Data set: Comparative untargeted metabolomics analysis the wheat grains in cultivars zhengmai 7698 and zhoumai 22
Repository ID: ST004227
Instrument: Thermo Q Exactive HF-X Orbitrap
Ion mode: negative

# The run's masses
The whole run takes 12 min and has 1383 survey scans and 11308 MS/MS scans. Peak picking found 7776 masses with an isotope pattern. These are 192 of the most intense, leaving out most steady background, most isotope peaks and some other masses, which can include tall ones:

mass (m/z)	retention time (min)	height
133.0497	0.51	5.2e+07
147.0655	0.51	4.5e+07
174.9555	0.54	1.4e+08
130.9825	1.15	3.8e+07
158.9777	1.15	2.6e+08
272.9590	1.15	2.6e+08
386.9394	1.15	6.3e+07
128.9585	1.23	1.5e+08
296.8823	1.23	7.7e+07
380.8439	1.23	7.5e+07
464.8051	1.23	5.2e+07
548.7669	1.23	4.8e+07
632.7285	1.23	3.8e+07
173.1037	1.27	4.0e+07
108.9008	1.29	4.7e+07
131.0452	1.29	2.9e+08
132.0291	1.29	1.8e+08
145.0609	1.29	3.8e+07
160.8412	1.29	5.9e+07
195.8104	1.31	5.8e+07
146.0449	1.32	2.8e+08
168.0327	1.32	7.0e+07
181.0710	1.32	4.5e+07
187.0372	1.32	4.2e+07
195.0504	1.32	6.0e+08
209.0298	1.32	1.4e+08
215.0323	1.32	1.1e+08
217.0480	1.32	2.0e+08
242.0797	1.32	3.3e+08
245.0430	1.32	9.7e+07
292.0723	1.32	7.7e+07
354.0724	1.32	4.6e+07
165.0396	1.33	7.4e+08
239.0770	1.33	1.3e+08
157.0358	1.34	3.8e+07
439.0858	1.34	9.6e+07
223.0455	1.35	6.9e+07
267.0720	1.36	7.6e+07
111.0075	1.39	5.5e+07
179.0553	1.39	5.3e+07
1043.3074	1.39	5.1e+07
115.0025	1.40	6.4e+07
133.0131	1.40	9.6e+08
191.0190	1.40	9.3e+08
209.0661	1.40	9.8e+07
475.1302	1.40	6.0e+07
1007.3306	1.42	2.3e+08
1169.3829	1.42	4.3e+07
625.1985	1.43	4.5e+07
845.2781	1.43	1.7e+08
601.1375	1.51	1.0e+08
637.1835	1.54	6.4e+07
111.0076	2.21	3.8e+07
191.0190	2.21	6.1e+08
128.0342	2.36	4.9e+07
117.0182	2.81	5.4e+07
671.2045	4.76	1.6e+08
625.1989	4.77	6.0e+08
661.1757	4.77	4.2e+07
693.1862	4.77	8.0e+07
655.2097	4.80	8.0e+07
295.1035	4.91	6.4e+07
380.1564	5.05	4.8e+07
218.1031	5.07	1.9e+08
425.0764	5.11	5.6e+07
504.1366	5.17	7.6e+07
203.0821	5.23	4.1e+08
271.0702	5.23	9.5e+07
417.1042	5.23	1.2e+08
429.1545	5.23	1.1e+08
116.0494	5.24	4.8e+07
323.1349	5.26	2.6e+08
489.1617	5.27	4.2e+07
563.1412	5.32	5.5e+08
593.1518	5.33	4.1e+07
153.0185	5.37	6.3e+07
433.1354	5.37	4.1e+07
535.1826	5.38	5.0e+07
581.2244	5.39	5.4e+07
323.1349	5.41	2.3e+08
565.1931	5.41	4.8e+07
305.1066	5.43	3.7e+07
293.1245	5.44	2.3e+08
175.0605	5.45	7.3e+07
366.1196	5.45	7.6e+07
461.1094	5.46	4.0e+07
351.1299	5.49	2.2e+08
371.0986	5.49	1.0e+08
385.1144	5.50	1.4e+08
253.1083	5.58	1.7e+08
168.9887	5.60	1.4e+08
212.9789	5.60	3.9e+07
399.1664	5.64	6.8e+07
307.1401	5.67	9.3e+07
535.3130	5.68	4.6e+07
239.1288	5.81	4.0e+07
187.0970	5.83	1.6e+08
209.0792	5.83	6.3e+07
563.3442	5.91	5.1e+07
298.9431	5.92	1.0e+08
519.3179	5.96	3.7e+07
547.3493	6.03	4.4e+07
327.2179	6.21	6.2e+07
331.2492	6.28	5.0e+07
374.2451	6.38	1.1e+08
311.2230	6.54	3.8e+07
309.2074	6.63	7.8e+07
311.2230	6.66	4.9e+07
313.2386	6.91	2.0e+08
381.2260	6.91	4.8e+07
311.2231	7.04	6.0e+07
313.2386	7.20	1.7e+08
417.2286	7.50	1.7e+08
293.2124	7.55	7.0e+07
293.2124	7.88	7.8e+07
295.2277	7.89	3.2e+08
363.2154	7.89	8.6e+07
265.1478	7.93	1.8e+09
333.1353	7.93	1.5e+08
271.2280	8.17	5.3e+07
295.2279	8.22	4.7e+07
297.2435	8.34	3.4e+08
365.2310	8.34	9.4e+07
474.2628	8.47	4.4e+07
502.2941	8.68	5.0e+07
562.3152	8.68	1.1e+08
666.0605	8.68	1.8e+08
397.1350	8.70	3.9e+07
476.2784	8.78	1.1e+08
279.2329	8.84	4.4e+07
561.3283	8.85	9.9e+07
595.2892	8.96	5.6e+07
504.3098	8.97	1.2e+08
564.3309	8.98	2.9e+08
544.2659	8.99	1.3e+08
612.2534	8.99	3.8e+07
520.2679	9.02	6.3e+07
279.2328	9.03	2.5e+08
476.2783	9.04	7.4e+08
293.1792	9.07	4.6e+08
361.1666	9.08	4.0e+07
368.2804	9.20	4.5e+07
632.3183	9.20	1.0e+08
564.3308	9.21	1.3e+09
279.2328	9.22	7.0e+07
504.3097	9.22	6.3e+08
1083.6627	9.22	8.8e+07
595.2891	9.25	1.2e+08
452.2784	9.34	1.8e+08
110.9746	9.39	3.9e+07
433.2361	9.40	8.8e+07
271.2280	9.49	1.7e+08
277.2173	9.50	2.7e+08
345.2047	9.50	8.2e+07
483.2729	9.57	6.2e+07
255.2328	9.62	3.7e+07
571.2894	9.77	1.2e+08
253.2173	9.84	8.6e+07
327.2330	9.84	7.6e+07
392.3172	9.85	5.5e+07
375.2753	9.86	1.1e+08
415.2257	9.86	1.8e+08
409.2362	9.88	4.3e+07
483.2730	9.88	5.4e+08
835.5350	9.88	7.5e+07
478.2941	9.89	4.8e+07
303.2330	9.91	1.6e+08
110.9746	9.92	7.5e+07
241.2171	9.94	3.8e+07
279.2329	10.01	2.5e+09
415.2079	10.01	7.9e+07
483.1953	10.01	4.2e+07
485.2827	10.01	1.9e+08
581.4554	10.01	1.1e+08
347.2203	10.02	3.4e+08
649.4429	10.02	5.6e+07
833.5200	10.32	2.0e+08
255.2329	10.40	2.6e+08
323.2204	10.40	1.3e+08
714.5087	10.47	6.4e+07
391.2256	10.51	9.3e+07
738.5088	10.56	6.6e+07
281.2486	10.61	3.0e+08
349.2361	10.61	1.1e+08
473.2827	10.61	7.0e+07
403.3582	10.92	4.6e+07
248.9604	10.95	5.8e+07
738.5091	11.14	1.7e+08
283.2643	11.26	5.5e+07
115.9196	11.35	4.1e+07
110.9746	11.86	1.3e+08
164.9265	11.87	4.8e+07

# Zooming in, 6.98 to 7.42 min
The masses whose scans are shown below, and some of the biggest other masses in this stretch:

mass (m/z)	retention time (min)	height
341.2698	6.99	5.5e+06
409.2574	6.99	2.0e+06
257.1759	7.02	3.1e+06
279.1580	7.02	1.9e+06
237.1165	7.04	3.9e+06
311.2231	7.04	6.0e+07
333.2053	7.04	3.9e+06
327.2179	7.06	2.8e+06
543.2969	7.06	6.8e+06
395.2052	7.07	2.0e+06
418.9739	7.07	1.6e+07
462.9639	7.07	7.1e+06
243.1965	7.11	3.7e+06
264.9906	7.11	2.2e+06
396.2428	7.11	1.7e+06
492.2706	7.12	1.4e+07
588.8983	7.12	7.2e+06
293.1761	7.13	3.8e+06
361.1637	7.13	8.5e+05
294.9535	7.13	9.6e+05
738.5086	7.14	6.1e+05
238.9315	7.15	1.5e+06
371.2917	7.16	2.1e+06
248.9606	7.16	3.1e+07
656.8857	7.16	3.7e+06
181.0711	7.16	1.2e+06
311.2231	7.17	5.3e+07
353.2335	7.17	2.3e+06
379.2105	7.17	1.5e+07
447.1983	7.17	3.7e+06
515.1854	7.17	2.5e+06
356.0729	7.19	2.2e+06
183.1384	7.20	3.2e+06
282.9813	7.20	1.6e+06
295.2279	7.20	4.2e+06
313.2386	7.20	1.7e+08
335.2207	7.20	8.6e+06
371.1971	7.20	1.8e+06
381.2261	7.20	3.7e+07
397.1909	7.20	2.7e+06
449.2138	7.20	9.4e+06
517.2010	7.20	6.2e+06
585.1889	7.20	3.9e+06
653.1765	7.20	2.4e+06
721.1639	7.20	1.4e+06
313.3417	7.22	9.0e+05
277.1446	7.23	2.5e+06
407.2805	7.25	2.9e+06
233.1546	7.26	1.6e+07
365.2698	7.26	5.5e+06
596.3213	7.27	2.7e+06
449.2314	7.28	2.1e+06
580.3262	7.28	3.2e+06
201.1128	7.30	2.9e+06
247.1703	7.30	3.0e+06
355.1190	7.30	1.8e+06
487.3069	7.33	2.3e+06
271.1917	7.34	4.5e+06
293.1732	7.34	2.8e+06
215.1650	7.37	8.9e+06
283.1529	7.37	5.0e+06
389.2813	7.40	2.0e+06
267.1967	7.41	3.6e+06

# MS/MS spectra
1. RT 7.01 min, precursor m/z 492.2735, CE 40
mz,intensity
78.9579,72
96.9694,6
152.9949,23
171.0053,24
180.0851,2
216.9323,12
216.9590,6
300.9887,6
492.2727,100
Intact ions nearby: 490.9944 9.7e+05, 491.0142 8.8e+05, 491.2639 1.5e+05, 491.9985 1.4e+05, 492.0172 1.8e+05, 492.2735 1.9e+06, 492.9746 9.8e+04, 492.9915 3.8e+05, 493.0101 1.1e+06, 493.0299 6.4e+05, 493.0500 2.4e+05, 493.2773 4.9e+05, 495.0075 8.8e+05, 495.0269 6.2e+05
Ion C23H43NO8P-, likely [M-H]- of C23H44NO8P; structure open. Likely class: Glycerophospholipids.
Peak assignments:
- 78.9579 = O3P-
- 96.9694 = H2O4P-
- 152.9949 = C3H6O5P-
- 171.0053 = C3H8O6P-
- 492.2727 = precursor

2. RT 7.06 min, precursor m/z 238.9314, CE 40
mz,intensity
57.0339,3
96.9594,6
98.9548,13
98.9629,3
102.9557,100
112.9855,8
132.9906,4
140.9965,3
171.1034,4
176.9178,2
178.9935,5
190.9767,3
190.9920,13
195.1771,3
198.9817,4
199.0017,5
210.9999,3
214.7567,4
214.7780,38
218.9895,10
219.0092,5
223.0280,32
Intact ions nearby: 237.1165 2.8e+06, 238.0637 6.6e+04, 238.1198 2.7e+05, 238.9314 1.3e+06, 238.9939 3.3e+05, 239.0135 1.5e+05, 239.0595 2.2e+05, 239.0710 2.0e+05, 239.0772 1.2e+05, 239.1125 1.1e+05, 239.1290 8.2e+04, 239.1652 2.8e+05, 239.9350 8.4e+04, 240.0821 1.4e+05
Probably not a sample metabolite as such: salt cluster ion, C3H3O6ClNa3-. The spectrum may be mixed.

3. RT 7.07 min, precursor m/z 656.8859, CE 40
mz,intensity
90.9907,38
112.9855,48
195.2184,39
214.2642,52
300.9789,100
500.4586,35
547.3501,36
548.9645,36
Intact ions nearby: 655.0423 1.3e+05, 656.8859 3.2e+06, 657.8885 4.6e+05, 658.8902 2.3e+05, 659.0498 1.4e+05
Reads as inorganic or metal-containing ion. This scan alone may not settle the call.

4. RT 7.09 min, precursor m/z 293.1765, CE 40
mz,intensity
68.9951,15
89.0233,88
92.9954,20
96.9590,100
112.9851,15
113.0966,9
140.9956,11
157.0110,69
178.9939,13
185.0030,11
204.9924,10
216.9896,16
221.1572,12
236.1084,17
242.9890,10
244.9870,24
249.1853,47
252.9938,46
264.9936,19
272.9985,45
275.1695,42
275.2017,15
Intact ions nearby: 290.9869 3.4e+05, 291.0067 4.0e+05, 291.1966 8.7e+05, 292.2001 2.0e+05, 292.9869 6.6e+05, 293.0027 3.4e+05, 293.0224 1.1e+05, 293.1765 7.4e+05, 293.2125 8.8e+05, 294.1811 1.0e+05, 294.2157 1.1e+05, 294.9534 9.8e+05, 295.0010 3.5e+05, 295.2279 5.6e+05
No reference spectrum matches. No formula scored well. Neutral losses: CO2 to 249.1853. The spectrum may be mixed.

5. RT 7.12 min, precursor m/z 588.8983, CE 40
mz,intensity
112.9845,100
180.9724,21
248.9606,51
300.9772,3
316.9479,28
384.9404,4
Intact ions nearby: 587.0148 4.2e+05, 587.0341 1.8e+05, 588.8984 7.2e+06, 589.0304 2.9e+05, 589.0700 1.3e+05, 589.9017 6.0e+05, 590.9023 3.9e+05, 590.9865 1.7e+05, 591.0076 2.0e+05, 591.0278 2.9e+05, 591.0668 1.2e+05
Reads as inorganic or metal-containing ion.

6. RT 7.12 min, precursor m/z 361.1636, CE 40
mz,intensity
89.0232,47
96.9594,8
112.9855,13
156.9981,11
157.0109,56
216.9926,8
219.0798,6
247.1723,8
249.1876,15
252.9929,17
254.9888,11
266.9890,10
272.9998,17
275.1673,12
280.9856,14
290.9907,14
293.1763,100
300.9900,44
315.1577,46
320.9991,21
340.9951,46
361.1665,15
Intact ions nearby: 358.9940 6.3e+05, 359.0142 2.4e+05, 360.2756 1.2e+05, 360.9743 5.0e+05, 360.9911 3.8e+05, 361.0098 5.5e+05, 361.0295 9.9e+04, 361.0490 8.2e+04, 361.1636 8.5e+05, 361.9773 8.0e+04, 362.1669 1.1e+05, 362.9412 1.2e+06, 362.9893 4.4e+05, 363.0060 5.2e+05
Ion formula probably C18H26NaO6-. Another ion of the same compound would help confirm this. The spectrum may be mixed.

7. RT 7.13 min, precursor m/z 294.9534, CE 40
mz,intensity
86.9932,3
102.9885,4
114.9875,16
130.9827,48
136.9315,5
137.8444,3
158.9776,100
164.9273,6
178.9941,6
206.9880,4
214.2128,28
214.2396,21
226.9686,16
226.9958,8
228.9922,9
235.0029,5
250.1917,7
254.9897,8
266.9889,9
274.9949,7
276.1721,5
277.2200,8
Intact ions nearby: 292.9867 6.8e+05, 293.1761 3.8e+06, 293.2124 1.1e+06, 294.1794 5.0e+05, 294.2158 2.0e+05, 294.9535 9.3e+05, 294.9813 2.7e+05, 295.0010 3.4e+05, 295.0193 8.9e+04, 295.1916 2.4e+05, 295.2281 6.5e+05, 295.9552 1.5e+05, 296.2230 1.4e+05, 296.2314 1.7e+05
Reads as inorganic or metal-containing ion. This scan alone may not settle the call. The spectrum may be mixed.

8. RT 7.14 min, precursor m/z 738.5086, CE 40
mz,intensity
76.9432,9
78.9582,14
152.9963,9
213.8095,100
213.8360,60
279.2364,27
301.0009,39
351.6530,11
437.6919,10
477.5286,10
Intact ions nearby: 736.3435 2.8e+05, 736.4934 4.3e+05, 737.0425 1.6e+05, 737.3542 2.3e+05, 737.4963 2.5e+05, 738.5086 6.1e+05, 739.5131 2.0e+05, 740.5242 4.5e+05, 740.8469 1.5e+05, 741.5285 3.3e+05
Ion formula probably C41H73NO8P-. Some main peaks are unassigned, so the spectrum may be mixed.

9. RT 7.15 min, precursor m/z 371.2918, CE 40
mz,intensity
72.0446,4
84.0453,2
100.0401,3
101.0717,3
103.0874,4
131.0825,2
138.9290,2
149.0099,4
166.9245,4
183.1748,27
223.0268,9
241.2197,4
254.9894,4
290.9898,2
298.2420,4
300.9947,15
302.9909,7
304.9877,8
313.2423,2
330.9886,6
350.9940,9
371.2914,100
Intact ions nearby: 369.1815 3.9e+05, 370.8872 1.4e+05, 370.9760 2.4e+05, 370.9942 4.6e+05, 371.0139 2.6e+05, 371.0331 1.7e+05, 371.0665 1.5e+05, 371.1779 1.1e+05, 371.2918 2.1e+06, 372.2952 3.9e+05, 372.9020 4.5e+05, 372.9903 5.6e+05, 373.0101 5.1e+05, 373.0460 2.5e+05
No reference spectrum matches. No formula scored well.

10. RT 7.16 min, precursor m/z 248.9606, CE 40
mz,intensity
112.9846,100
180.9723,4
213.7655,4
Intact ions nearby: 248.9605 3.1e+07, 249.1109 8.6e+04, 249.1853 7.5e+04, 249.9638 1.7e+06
Probably not a sample metabolite as such: salt cluster ion, C4O4F6Na-.

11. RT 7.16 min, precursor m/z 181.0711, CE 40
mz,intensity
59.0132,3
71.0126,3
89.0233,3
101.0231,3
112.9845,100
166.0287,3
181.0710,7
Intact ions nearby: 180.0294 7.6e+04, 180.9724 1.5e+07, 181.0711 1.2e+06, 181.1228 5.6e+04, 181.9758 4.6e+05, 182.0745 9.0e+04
Ion formula probably C6H13O6-. This scan alone may not settle the call. Some main peaks are unassigned, so the spectrum may be mixed. The spectrum may be mixed.

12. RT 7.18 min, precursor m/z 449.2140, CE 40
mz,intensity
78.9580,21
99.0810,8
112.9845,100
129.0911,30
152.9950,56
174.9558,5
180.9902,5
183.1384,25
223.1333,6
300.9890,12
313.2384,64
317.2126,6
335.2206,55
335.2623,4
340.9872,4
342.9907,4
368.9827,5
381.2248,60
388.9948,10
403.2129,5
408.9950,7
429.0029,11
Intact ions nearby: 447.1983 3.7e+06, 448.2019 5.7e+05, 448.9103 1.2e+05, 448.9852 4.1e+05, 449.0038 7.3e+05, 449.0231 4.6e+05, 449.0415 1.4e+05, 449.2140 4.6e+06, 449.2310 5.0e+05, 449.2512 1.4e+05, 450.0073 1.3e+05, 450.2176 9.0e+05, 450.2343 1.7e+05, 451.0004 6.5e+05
Ion formula probably C22H32F3O6-. Another ion of the same compound would help confirm this.
Peak assignments:
- 99.0810 = C6H11O-
- 112.9845 = C2F3O2-
- 129.0911 = C7H13O2-
- 183.1384 = C11H19O2-
- 317.2126 = C17H30FO4-
- 335.2206 = C20H31O4-

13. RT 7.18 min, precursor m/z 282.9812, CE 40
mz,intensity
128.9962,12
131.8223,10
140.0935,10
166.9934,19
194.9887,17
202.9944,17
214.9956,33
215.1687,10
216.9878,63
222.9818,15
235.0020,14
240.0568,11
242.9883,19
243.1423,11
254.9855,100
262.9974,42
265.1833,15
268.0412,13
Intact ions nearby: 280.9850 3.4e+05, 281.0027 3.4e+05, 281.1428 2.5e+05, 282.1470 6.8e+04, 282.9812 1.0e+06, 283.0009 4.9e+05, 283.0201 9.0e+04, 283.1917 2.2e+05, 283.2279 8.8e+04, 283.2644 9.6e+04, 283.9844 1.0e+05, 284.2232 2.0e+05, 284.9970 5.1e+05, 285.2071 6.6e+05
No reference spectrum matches. No formula scored well. Neutral losses: CO to 254.9855.

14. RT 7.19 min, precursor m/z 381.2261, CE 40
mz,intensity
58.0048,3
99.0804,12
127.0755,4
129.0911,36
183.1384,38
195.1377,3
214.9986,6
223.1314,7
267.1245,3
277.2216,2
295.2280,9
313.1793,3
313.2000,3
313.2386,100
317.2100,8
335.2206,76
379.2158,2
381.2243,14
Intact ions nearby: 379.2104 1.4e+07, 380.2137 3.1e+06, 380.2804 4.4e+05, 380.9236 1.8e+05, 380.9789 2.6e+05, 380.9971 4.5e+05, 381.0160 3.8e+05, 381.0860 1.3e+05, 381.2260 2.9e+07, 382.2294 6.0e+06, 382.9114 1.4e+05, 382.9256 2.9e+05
Composition C19H34NaO6-; not identified further. Another ion of the same compound would help confirm this.

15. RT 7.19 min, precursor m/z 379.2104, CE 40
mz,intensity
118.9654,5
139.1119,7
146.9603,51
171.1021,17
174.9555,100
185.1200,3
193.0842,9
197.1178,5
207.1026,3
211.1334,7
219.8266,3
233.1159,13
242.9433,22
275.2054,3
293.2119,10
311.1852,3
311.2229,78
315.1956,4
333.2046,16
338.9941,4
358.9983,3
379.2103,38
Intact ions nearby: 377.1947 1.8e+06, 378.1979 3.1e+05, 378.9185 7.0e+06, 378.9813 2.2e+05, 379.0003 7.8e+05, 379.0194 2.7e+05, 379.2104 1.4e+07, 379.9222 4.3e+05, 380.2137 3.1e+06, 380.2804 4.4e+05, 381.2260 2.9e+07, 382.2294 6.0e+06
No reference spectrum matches. No formula scored well.

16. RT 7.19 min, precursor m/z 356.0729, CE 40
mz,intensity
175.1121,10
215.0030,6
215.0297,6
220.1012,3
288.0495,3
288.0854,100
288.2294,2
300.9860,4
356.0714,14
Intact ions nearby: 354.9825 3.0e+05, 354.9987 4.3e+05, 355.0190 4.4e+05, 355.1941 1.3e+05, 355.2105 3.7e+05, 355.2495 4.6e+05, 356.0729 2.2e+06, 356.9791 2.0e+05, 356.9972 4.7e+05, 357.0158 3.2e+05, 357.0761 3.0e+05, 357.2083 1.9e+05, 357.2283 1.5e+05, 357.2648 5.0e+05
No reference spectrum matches. Tentative formulas, best first: C15H19NO5PS- 0.16.

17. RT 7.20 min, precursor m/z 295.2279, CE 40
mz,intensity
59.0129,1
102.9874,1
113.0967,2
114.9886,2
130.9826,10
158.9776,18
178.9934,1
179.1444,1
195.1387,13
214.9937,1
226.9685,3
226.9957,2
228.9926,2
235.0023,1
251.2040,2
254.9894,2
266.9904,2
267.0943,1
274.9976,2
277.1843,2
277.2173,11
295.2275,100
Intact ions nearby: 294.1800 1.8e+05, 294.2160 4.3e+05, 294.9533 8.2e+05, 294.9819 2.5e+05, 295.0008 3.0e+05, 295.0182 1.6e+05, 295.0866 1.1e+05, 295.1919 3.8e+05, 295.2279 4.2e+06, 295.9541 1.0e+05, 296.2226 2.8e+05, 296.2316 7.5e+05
Ion formula probably C18H31O3-.

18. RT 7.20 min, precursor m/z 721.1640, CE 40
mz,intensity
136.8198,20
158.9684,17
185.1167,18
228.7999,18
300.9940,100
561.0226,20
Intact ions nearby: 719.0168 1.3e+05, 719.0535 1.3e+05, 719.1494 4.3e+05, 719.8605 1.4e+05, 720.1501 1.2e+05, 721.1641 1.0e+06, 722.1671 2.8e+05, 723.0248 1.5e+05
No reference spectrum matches. Tentative formulas, best first: C24H39N2O19P2- 0.17.

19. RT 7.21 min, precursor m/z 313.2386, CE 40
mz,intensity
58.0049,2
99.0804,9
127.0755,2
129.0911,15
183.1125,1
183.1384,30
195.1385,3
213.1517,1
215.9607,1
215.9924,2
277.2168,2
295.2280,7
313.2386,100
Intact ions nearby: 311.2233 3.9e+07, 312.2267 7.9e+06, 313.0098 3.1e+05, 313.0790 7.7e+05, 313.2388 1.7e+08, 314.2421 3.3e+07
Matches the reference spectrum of FA 18:1;O2: C18H34O4, ion [M-H]-.
Peak assignments:
- 99.0804 = C6H11O-
- 127.0755 = C7H11O2-
- 129.0911 = C7H13O2-
- 183.1384 = C11H19O2-
- 195.1385 = C12H19O2-
- 313.2386 = precursor

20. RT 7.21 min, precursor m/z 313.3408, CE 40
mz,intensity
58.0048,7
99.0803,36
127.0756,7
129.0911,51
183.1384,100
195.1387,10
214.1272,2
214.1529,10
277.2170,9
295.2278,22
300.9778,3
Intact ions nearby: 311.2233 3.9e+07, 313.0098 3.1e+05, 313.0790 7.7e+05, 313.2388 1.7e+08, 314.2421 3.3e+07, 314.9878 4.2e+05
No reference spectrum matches. No formula scored well. The spectrum may be mixed.

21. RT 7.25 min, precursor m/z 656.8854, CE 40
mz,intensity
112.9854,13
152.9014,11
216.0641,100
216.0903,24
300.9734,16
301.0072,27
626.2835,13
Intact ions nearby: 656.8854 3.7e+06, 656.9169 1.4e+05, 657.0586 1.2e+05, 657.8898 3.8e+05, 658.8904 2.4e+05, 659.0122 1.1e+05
Reads as inorganic or metal-containing ion. This scan alone may not settle the call.

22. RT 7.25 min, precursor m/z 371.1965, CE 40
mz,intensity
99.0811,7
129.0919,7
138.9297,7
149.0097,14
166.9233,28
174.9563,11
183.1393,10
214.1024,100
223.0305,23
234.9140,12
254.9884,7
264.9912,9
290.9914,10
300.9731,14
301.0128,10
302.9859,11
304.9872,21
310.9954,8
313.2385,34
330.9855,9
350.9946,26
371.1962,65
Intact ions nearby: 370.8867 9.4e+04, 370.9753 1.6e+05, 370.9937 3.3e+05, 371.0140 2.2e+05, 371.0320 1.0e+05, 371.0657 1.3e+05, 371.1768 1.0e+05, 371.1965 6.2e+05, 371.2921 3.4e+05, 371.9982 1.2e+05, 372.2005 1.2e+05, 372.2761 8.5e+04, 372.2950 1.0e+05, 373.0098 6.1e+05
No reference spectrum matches. No formula scored well. The spectrum may be mixed.

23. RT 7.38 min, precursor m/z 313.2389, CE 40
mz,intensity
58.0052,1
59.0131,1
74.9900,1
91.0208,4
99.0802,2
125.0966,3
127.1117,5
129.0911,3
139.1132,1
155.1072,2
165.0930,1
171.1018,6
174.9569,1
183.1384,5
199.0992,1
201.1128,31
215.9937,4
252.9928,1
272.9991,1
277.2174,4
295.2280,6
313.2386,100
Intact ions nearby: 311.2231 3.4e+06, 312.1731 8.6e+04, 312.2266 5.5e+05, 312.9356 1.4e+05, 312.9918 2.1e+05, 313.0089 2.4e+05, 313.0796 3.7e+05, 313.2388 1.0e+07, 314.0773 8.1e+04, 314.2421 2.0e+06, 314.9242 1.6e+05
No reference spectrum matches. No formula scored well.

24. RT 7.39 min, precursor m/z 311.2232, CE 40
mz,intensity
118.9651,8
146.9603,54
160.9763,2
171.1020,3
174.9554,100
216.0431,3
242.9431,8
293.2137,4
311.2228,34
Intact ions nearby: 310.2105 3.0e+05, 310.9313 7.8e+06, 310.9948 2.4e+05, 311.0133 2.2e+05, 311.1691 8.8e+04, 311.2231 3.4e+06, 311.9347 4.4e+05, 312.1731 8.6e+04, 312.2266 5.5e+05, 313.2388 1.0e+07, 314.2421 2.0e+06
Ion formula probably C18H31O4-. Another ion of the same compound would help confirm this. Some main peaks are unassigned, so the spectrum may be mixed. The spectrum may be mixed.

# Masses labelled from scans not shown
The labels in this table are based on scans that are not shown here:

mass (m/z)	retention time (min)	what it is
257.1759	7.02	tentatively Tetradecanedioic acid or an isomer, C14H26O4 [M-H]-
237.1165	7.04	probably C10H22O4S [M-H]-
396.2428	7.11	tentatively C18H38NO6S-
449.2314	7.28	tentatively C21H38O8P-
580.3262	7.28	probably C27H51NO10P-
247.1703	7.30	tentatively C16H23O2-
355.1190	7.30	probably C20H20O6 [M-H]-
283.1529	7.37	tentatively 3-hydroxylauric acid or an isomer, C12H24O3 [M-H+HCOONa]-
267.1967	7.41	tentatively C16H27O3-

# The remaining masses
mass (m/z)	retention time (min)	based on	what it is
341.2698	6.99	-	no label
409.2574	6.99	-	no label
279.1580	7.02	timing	probably [M+Na-2H]- of the molecule that gives 257.1759 (tentatively Tetradecanedioic acid or an isomer)
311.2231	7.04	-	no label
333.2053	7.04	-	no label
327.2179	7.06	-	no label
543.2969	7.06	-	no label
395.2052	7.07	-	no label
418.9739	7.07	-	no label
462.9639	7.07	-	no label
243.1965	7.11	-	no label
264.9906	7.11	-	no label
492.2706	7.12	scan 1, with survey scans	probably an isotope peak of 491.2669, and not the ion that its scan alone suggests
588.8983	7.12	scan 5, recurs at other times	probably an inorganic or metal-containing ion (perhaps background, or a peak's tail)
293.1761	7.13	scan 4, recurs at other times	no label (perhaps background, or a peak's tail)
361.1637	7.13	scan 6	tentatively C18H26NaO6- (the spectrum may be mixed)
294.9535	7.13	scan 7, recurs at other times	probably an inorganic or metal-containing ion (perhaps background, or a peak's tail)
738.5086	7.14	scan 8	tentatively C41H73NO8P- (the spectrum may be mixed)
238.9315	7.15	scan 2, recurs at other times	probably a salt cluster ion (perhaps background, or a peak's tail)
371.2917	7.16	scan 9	no label
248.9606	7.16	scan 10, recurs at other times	probably a salt cluster ion (perhaps background, or a peak's tail)
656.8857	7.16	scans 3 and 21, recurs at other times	probably an inorganic or metal-containing ion (perhaps background, or a peak's tail)
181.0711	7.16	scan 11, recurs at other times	tentatively C6H13O6- (the spectrum may be mixed) (perhaps background, or a peak's tail)
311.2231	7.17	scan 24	tentatively C18H31O4- (the spectrum may be mixed)
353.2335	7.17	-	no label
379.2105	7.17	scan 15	no label
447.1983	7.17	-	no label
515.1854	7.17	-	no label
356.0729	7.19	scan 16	no label
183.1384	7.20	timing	probably an in-source fragment of the molecule that gives 313.2386 (putatively FA 18:1;O2)
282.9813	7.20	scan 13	no label
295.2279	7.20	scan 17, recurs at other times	tentatively C18H31O3- (perhaps background, or a peak's tail)
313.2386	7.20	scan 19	putatively FA 18:1;O2, C18H34O4 [M-H]-
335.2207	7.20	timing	probably [M+Na-2H]- of the molecule that gives 313.2386 (putatively FA 18:1;O2)
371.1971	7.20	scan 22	no label
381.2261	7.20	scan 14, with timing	probably [M-H+HCOONa]- of the molecule that gives 313.2386 (putatively FA 18:1;O2)
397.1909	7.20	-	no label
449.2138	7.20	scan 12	tentatively C22H32F3O6-
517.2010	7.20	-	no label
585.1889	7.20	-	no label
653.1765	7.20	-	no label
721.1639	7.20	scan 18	no label
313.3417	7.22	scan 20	no label
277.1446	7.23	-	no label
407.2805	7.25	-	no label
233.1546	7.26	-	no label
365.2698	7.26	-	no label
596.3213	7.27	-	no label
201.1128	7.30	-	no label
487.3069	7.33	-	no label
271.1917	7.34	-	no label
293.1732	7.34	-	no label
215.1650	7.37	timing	probably [M-H]- of the molecule that gives 283.1529 (tentatively 3-hydroxylauric acid or an isomer)
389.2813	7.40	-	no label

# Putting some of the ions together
- At 7.02 min, 2 masses probably come from one molecule, tentatively Tetradecanedioic acid or an isomer (C14H26O4): 257.1759 [M-H]- and 279.1580 [M+Na-2H]-.
- At 7.20 min, 4 masses probably come from one molecule, putatively FA 18:1;O2 (C18H34O4): 313.2386 [M-H]-, 335.2207 [M+Na-2H]-, 381.2261 [M-H+HCOONa]- and 183.1384 fragment.
- At 7.37 min, 2 masses probably come from one molecule, tentatively 3-hydroxylauric acid or an isomer (C12H24O3): 283.1529 [M-H+HCOONa]- and 215.1650 [M-H]-.